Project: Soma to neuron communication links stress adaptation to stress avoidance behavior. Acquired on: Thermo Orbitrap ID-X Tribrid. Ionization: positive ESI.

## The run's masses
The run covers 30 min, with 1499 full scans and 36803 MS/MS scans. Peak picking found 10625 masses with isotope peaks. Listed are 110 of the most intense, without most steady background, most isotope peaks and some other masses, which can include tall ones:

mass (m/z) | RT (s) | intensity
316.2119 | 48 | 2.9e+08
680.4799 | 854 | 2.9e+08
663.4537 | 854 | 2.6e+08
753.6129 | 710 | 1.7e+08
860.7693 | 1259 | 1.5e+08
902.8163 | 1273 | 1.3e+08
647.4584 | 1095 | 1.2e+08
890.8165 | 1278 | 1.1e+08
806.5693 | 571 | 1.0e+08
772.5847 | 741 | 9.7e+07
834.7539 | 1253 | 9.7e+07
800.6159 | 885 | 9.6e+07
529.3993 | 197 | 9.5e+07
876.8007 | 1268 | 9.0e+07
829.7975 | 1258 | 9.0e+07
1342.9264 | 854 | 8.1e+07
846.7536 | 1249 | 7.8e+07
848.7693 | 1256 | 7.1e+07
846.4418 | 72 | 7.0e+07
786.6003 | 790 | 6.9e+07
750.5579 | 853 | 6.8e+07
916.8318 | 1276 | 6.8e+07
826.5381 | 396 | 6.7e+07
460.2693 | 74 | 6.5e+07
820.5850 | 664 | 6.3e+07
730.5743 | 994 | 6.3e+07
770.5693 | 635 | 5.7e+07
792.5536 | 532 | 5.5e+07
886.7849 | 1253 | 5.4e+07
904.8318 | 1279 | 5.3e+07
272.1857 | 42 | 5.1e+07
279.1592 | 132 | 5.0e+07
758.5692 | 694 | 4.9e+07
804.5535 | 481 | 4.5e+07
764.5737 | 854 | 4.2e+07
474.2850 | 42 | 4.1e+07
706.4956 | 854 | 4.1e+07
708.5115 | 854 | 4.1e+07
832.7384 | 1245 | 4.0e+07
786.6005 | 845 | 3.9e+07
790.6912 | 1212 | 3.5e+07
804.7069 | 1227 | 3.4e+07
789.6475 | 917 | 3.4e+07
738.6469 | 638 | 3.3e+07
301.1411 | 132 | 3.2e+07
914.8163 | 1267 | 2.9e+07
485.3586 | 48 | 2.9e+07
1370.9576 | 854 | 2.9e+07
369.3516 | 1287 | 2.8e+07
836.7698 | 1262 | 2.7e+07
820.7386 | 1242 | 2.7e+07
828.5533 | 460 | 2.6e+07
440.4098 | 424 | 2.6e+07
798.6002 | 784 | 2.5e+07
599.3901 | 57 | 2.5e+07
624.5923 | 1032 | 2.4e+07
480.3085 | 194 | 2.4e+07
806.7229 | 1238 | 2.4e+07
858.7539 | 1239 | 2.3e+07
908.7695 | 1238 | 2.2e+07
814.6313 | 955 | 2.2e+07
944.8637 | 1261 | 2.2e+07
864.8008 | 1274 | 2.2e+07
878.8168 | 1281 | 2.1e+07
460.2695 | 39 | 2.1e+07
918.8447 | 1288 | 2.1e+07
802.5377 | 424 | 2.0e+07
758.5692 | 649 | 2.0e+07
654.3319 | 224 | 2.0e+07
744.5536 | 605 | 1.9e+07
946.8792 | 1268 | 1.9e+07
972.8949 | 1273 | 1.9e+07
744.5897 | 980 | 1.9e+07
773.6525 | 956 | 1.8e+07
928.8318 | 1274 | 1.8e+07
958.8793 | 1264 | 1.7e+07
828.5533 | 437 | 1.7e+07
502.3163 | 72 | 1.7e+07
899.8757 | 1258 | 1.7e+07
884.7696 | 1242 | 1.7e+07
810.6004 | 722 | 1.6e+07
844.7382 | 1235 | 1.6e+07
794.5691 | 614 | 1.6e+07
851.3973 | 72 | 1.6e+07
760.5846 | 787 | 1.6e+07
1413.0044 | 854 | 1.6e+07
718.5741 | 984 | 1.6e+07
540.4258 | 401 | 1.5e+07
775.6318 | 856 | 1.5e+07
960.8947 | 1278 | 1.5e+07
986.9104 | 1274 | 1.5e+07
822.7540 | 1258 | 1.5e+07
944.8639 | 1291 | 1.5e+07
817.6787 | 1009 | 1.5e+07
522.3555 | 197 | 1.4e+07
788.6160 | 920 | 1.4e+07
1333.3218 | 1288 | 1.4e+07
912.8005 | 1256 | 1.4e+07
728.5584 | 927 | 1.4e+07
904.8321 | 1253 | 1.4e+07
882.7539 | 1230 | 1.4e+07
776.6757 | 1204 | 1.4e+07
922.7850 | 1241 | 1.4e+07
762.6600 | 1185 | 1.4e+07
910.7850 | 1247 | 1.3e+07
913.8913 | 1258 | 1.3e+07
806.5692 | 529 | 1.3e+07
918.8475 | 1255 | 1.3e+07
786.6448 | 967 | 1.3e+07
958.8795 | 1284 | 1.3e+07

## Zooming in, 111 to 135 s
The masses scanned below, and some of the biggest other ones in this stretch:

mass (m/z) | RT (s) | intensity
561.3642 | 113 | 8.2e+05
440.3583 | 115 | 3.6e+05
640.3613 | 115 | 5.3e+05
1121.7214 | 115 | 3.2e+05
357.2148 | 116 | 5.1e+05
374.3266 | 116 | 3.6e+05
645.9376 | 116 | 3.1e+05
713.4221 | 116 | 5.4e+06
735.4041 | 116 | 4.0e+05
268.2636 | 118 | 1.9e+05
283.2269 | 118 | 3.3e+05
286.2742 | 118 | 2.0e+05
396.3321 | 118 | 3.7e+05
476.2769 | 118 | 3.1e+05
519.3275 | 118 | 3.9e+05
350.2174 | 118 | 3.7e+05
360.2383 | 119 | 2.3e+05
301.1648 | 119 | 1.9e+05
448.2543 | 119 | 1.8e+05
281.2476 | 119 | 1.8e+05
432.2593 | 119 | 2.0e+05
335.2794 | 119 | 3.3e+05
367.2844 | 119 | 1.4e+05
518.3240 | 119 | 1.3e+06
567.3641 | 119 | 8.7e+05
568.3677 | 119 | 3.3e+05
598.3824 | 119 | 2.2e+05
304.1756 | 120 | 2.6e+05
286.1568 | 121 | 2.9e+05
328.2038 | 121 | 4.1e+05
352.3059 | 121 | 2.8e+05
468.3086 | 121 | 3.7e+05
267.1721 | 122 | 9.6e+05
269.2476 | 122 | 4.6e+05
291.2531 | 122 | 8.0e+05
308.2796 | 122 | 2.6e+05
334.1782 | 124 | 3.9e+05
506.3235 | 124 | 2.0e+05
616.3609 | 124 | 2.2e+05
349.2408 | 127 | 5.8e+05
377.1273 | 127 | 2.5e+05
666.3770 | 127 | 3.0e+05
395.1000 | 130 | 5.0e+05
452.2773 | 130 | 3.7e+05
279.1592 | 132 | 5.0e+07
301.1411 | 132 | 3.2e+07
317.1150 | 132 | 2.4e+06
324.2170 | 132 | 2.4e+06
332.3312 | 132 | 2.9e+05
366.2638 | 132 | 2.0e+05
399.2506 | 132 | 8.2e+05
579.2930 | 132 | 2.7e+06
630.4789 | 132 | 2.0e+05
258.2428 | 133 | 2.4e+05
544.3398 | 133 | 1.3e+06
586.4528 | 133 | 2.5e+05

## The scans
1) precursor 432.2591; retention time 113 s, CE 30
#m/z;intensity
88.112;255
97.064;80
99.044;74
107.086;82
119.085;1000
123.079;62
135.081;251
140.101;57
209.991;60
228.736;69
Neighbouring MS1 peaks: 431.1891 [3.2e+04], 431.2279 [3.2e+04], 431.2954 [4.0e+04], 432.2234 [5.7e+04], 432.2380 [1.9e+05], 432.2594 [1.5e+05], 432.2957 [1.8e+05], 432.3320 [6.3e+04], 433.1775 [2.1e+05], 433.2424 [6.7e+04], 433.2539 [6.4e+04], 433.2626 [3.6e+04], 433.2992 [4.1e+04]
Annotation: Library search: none. No formula scored well. Fragments with one fitting formula: 135.081 C9H11O+, 119.085 C9H11+, 107.086 C8H11+, 99.044 C5H7O2+, 97.064 C6H9O+, 88.112 C5H14N+. The spectrum may be mixed.

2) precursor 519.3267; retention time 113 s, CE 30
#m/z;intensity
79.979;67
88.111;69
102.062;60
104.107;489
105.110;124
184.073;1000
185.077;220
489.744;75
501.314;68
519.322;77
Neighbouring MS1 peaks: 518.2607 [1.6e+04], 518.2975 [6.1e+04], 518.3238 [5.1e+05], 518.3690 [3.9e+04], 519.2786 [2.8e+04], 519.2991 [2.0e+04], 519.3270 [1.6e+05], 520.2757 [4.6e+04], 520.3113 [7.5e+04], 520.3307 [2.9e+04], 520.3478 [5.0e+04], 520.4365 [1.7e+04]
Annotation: A weak lead: LPC 18:3, C26H48NO7P, [M+H]+. The selected precursor is its M+1 isotope peak.

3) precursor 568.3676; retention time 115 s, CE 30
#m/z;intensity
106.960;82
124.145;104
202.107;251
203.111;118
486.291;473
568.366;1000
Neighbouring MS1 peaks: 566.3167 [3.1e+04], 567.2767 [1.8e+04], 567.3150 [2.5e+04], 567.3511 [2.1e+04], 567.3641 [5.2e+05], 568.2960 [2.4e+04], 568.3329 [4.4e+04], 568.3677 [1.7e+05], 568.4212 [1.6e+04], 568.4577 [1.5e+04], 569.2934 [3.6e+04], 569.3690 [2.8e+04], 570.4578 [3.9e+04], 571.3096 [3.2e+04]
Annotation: Tentative composition C30H51N2O8+. The selected precursor is its M+1 isotope peak.

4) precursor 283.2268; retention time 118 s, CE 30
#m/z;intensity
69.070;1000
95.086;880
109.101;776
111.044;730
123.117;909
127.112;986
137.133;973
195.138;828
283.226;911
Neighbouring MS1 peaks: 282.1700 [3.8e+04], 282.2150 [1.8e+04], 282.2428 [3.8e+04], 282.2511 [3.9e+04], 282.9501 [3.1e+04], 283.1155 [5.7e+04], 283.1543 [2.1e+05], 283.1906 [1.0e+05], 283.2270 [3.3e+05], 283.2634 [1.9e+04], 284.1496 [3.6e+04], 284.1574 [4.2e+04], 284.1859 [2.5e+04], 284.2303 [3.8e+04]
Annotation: Tentative composition C17H31O3+. The spectrum may be mixed.
Structure candidates for C17H30O3 [M+H]+, most likely first: ethyl 10-hydroxy-3,7,11-trimethyldodeca-2,11-dienoate, C=C(C)C(O)CCC(C)CCCC(C)=CC(=O)OCC (16%) | 1,1-diethoxy-6,10-dimethylundeca-5,9-dien-2-one, CCOC(OCC)C(=O)CCC=C(C)CCC=C(C)C (8%) | [(4E)-5,9-dimethyldeca-4,8-dienyl] 2-methylpropyl carbonate, CC(C)=CCCC(C)=CCCCOC(=O)OCC(C)C (7%) | something else (69%)
Peak assignments: 283.226 C17H31O3+ (precursor) | 195.138 C12H19O2+ (loss of C5H12O) | 137.133 C10H17+ | 127.112 C8H15O+ | 123.117 C9H15+ | 111.044 C6H7O2+ | 109.101 C8H13+ | 95.086 C7H11+ | 69.070 C5H9+

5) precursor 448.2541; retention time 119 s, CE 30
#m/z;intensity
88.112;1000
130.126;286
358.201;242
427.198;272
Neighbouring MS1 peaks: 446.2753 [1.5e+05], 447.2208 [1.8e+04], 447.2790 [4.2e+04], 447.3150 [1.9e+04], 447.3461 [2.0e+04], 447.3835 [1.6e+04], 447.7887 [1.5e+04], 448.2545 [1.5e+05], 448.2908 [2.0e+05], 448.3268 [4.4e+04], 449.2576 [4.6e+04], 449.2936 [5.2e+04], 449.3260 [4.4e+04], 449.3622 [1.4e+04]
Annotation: Composition C21H38NO9+; not identified further. This scan alone may not settle the call. The spectrum may be mixed.
Peak assignments: 358.201 C21H28NO4+ | 88.112 C5H14N+

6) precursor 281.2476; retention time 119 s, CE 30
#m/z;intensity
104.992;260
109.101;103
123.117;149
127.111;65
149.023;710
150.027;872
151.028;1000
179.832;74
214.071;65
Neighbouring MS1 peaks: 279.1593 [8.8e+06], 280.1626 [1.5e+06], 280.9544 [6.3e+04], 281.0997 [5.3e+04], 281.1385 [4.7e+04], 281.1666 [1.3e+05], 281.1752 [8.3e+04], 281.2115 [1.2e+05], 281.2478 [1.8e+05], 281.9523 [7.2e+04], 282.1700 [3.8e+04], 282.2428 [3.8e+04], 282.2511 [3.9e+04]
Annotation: Tentative composition C18H33O2+. This scan alone may not settle the call. Much of the strong signal is not assigned to this ion. The spectrum may be mixed.

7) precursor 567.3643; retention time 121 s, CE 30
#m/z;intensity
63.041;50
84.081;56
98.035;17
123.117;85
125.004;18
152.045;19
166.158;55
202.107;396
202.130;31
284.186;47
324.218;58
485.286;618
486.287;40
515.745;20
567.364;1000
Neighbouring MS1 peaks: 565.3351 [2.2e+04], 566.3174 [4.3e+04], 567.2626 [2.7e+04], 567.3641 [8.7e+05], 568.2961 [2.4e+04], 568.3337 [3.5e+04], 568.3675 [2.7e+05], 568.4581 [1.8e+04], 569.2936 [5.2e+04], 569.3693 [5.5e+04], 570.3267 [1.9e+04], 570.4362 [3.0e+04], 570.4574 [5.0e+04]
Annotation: C30H51N2O8+; most likely C30H50N2O8 as [M+H]+. No structure assigned.
Peak assignments: 567.364 C30H51N2O8+ (precursor) | 485.286 C24H41N2O8+ (loss of C6H10) | 202.107 C9H16NO4+ | 166.158 C11H20N+ | 123.117 C9H15+ | 84.081 C5H10N+

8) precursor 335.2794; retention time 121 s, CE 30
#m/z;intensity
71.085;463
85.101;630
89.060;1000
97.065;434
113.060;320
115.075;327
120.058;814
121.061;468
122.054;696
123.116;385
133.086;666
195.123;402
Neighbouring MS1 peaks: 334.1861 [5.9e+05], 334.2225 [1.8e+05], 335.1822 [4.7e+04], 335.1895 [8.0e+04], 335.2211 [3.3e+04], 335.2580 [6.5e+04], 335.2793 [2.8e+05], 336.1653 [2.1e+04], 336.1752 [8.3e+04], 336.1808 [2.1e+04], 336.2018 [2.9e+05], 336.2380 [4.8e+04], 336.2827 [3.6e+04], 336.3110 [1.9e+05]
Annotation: C18H39O5+; most likely C18H38O5 as [M+H]+. No structure assigned.
Structure candidates for C18H38O5 [M+H]+, most likely first: 2-[2-[2-(2-decoxyethoxy)ethoxy]ethoxy]ethanol, CCCCCCCCCCOCCOCCOCCOCCO (28%) | something else (72%)
Peak assignments: 195.123 C8H19O5+ | 123.116 C9H15+ | 115.075 C6H11O2+ | 113.060 C6H9O2+ | 97.065 C6H9O+ | 85.101 C6H13+ | 71.085 C5H11+

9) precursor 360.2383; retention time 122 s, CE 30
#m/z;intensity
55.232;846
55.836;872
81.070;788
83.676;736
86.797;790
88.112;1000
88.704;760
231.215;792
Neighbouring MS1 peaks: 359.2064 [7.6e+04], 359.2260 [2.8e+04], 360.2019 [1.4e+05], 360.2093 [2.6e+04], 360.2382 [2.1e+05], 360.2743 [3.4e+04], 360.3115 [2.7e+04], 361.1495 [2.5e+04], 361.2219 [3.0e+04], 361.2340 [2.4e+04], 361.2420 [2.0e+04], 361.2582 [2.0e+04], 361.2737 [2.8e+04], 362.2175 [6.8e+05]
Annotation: Tentative composition C18H34NO6+. This scan alone may not settle the call. Much of the strong signal is not assigned to this ion. The spectrum may be mixed.

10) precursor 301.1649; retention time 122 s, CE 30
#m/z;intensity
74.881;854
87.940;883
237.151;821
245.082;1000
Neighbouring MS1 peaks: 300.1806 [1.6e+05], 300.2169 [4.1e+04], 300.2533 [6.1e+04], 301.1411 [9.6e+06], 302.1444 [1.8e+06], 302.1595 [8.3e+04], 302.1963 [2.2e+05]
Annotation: Tentative composition C15H25O6+. This scan alone may not settle the call. The spectrum may be mixed.

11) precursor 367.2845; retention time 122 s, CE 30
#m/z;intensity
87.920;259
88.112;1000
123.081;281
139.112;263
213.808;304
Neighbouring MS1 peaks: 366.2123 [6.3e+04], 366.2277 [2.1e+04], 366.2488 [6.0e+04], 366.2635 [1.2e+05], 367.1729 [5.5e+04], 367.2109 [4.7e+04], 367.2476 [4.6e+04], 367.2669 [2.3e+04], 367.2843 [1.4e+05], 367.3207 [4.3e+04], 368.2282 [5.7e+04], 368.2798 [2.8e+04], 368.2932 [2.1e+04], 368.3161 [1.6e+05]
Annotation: Tentative composition C22H39O4+. This ion alone may not settle the call. Much of the strong signal is not assigned to this ion. The spectrum may be mixed.

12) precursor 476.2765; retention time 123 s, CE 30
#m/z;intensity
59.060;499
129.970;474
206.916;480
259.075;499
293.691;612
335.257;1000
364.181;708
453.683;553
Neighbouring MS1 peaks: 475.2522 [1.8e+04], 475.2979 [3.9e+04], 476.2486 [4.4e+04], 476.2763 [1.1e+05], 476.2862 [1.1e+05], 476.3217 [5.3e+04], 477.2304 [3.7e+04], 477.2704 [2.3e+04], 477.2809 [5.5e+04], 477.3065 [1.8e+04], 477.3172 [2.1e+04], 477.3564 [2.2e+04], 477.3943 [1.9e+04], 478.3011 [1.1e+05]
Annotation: Composition C23H43NO7P+; not identified further. This scan alone may not settle the call. The spectrum may be mixed.

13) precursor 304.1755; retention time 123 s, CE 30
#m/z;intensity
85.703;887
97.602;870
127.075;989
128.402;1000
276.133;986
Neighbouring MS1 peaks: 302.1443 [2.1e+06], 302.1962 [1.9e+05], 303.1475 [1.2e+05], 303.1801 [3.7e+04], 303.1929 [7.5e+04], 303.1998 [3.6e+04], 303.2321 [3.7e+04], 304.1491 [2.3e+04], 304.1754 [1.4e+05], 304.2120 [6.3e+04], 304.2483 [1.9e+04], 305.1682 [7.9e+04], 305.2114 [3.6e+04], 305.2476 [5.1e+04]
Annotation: Tentative composition C14H26NO6+. This scan alone may not settle the call. Much of the strong signal is not assigned to this ion.

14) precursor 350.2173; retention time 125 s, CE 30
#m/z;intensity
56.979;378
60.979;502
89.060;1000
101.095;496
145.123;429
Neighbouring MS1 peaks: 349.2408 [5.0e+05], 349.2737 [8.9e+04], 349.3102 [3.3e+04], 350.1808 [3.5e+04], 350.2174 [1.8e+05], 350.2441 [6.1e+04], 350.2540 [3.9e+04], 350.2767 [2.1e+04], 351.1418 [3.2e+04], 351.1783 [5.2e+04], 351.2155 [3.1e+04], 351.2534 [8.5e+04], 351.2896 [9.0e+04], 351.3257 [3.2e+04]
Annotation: Composition C16H32NO7+; not identified further. This scan alone may not settle the call.
Peak assignments: 145.123 C8H17O2+ | 101.095 C6H13O+ | 89.060 C4H9O2+

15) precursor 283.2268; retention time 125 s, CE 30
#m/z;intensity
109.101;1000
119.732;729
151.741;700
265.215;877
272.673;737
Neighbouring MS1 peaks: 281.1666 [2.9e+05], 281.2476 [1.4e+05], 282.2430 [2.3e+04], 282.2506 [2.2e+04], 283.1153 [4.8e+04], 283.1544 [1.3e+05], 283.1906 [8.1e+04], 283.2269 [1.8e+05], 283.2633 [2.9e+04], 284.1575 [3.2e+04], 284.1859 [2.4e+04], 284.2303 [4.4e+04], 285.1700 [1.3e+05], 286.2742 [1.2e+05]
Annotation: Composition C17H31O3+; not identified further. This scan alone may not settle the call. Much of the strong signal is not assigned to this ion. The spectrum may be mixed.

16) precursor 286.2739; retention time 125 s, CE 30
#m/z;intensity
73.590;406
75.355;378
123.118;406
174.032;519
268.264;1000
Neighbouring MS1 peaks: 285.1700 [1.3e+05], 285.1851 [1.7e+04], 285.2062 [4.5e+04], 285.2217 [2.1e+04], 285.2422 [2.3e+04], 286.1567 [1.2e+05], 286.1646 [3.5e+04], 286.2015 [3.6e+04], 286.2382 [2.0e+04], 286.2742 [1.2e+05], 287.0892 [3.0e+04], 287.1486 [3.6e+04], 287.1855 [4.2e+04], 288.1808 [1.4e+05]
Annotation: Composition C17H36NO2+; not identified further. The spectrum may be mixed.

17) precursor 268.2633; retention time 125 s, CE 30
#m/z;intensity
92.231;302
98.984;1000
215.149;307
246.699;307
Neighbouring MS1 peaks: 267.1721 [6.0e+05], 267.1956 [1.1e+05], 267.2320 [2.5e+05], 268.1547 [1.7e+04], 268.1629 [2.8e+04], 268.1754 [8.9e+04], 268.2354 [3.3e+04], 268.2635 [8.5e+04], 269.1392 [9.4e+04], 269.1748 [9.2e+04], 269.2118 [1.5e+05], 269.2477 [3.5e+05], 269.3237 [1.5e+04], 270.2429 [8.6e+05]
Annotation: Tentative composition C17H34NO+. This scan alone may not settle the call. Much of the strong signal is not assigned to this ion. The spectrum may be mixed.

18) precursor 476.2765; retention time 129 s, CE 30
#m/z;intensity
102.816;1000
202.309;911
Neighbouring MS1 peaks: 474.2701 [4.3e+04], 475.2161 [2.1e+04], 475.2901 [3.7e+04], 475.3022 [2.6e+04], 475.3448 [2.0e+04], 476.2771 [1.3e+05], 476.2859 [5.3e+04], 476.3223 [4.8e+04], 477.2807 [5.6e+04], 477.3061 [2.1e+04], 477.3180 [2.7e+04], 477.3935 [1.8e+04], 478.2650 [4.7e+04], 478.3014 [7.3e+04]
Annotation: Tentative composition C23H43NO7P+. This scan alone may not settle the call. Much of the strong signal is not assigned to this ion.

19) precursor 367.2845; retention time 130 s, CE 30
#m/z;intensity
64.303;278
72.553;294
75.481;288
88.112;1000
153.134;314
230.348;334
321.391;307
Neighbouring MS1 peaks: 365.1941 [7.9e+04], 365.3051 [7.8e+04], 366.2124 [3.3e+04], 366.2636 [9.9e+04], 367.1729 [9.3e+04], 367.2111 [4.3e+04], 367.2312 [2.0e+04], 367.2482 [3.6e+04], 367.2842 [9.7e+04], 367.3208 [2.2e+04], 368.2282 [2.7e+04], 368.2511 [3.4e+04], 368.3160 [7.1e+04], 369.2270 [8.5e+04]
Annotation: Tentative composition C22H39O4+. This ion alone may not settle the call. Much of the strong signal is not assigned to this ion. The spectrum may be mixed.

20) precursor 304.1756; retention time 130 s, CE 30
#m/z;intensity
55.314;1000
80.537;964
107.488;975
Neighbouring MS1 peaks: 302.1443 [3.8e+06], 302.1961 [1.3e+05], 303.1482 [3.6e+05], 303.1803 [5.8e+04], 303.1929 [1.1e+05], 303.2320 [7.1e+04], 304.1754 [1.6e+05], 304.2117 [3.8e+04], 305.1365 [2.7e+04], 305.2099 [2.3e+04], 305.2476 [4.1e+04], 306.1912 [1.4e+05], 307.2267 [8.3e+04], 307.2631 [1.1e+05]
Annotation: Composition C14H26NO6+; not identified further. This scan alone may not settle the call. Much of the strong signal is not assigned to this ion.

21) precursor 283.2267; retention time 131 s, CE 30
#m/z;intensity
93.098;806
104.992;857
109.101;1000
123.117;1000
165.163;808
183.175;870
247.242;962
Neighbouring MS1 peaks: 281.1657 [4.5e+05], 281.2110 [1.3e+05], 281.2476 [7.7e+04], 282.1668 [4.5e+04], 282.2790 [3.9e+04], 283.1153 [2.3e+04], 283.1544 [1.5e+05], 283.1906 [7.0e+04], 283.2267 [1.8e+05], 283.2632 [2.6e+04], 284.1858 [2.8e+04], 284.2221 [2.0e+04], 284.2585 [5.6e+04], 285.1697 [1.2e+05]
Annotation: Tentative composition C17H31O3+. The spectrum may be mixed.
Peak assignments: 183.175 C12H23O+ | 165.163 C12H21+ | 123.117 C9H15+ | 109.101 C8H13+

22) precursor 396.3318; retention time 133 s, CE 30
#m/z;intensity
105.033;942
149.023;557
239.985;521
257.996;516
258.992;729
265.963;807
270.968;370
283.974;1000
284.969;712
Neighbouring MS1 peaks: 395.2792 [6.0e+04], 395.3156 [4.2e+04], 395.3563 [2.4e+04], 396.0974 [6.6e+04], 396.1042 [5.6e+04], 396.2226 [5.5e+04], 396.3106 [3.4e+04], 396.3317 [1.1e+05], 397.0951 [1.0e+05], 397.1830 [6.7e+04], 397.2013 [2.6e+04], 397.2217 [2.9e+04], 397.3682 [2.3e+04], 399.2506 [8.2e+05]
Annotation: Composition C20H46NO6+; not identified further. This scan alone may not settle the call. Much of the strong signal is not assigned to this ion. The spectrum may be mixed.

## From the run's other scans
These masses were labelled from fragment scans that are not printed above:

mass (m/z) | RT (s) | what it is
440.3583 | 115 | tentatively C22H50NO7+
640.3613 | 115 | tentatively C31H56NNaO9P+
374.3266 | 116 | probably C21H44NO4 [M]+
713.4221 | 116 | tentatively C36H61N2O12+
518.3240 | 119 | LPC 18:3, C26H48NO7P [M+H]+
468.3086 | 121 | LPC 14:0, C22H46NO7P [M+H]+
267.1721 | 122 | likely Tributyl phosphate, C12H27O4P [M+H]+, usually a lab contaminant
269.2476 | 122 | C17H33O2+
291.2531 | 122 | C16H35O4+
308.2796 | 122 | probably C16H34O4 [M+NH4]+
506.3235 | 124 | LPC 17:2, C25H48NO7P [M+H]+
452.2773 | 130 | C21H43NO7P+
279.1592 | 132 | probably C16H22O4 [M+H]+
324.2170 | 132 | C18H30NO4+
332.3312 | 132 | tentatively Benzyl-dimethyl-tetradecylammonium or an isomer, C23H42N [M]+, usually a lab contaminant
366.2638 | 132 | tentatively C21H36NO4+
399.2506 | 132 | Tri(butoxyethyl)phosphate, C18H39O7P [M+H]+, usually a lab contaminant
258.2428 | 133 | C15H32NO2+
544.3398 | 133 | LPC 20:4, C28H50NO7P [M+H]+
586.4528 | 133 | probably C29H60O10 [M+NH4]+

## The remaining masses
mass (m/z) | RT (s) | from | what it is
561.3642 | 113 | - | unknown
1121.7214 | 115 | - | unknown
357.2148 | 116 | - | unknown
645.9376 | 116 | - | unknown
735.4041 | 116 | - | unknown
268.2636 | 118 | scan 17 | tentatively C17H34NO+ (the spectrum may be mixed)
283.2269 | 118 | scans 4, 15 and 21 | tentatively C17H31O3+ (the spectrum may be mixed)
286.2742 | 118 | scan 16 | probably C17H36NO2+ (the spectrum may be mixed)
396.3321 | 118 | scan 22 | probably C20H46NO6+ (the spectrum may be mixed)
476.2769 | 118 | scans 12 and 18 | probably C23H43NO7P+ (the spectrum may be mixed)
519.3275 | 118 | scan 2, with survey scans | probably an isotope peak of 518.3240
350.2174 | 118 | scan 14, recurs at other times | probably C16H32NO7+ (perhaps background, or a peak's tail)
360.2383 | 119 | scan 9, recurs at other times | tentatively C18H34NO6+ (the spectrum may be mixed) (perhaps background, or a peak's tail)
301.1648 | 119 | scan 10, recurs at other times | tentatively C15H25O6+ (the spectrum may be mixed) (perhaps background, or a peak's tail)
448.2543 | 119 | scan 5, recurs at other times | probably C21H38NO9+ (the spectrum may be mixed) (perhaps background, or a peak's tail)
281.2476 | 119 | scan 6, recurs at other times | tentatively C18H33O2+ (the spectrum may be mixed) (perhaps background, or a peak's tail)
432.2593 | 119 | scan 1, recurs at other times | unknown (perhaps background, or a peak's tail)
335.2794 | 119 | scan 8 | probably C18H38O5 [M+H]+
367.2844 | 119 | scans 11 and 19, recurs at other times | tentatively C22H39O4+ (the spectrum may be mixed) (perhaps background, or a peak's tail)
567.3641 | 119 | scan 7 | probably C30H50N2O8 [M+H]+
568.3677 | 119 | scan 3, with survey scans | probably an isotope peak of 567.3641
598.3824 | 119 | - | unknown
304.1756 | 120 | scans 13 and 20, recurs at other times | tentatively C14H26NO6+ (the spectrum may be mixed) (perhaps background, or a peak's tail)
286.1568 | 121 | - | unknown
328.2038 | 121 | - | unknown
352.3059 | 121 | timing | probably [M+NH4]+ of the molecule that gives 335.2794 (C18H38O5)
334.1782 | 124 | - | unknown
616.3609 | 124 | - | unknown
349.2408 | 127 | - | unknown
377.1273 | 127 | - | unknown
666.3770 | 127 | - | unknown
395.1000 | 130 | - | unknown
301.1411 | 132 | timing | probably [M+Na]+ of the molecule that gives 279.1592 (C16H22O4)
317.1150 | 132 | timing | probably [M+K]+ of the molecule that gives 279.1592 (C16H22O4)
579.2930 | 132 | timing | probably [2M+Na]+ of the molecule that gives 279.1592 (C16H22O4)
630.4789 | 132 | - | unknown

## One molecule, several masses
- At 119 s, 2 masses probably come from one molecule, C18H38O5: 335.2794 [M+H]+ and 352.3059 [M+NH4]+.
- At 132 s, 4 masses probably come from one molecule, C16H22O4: 279.1592 [M+H]+, 301.1411 [M+Na]+, 317.1150 [M+K]+ and 579.2930 [2M+Na]+.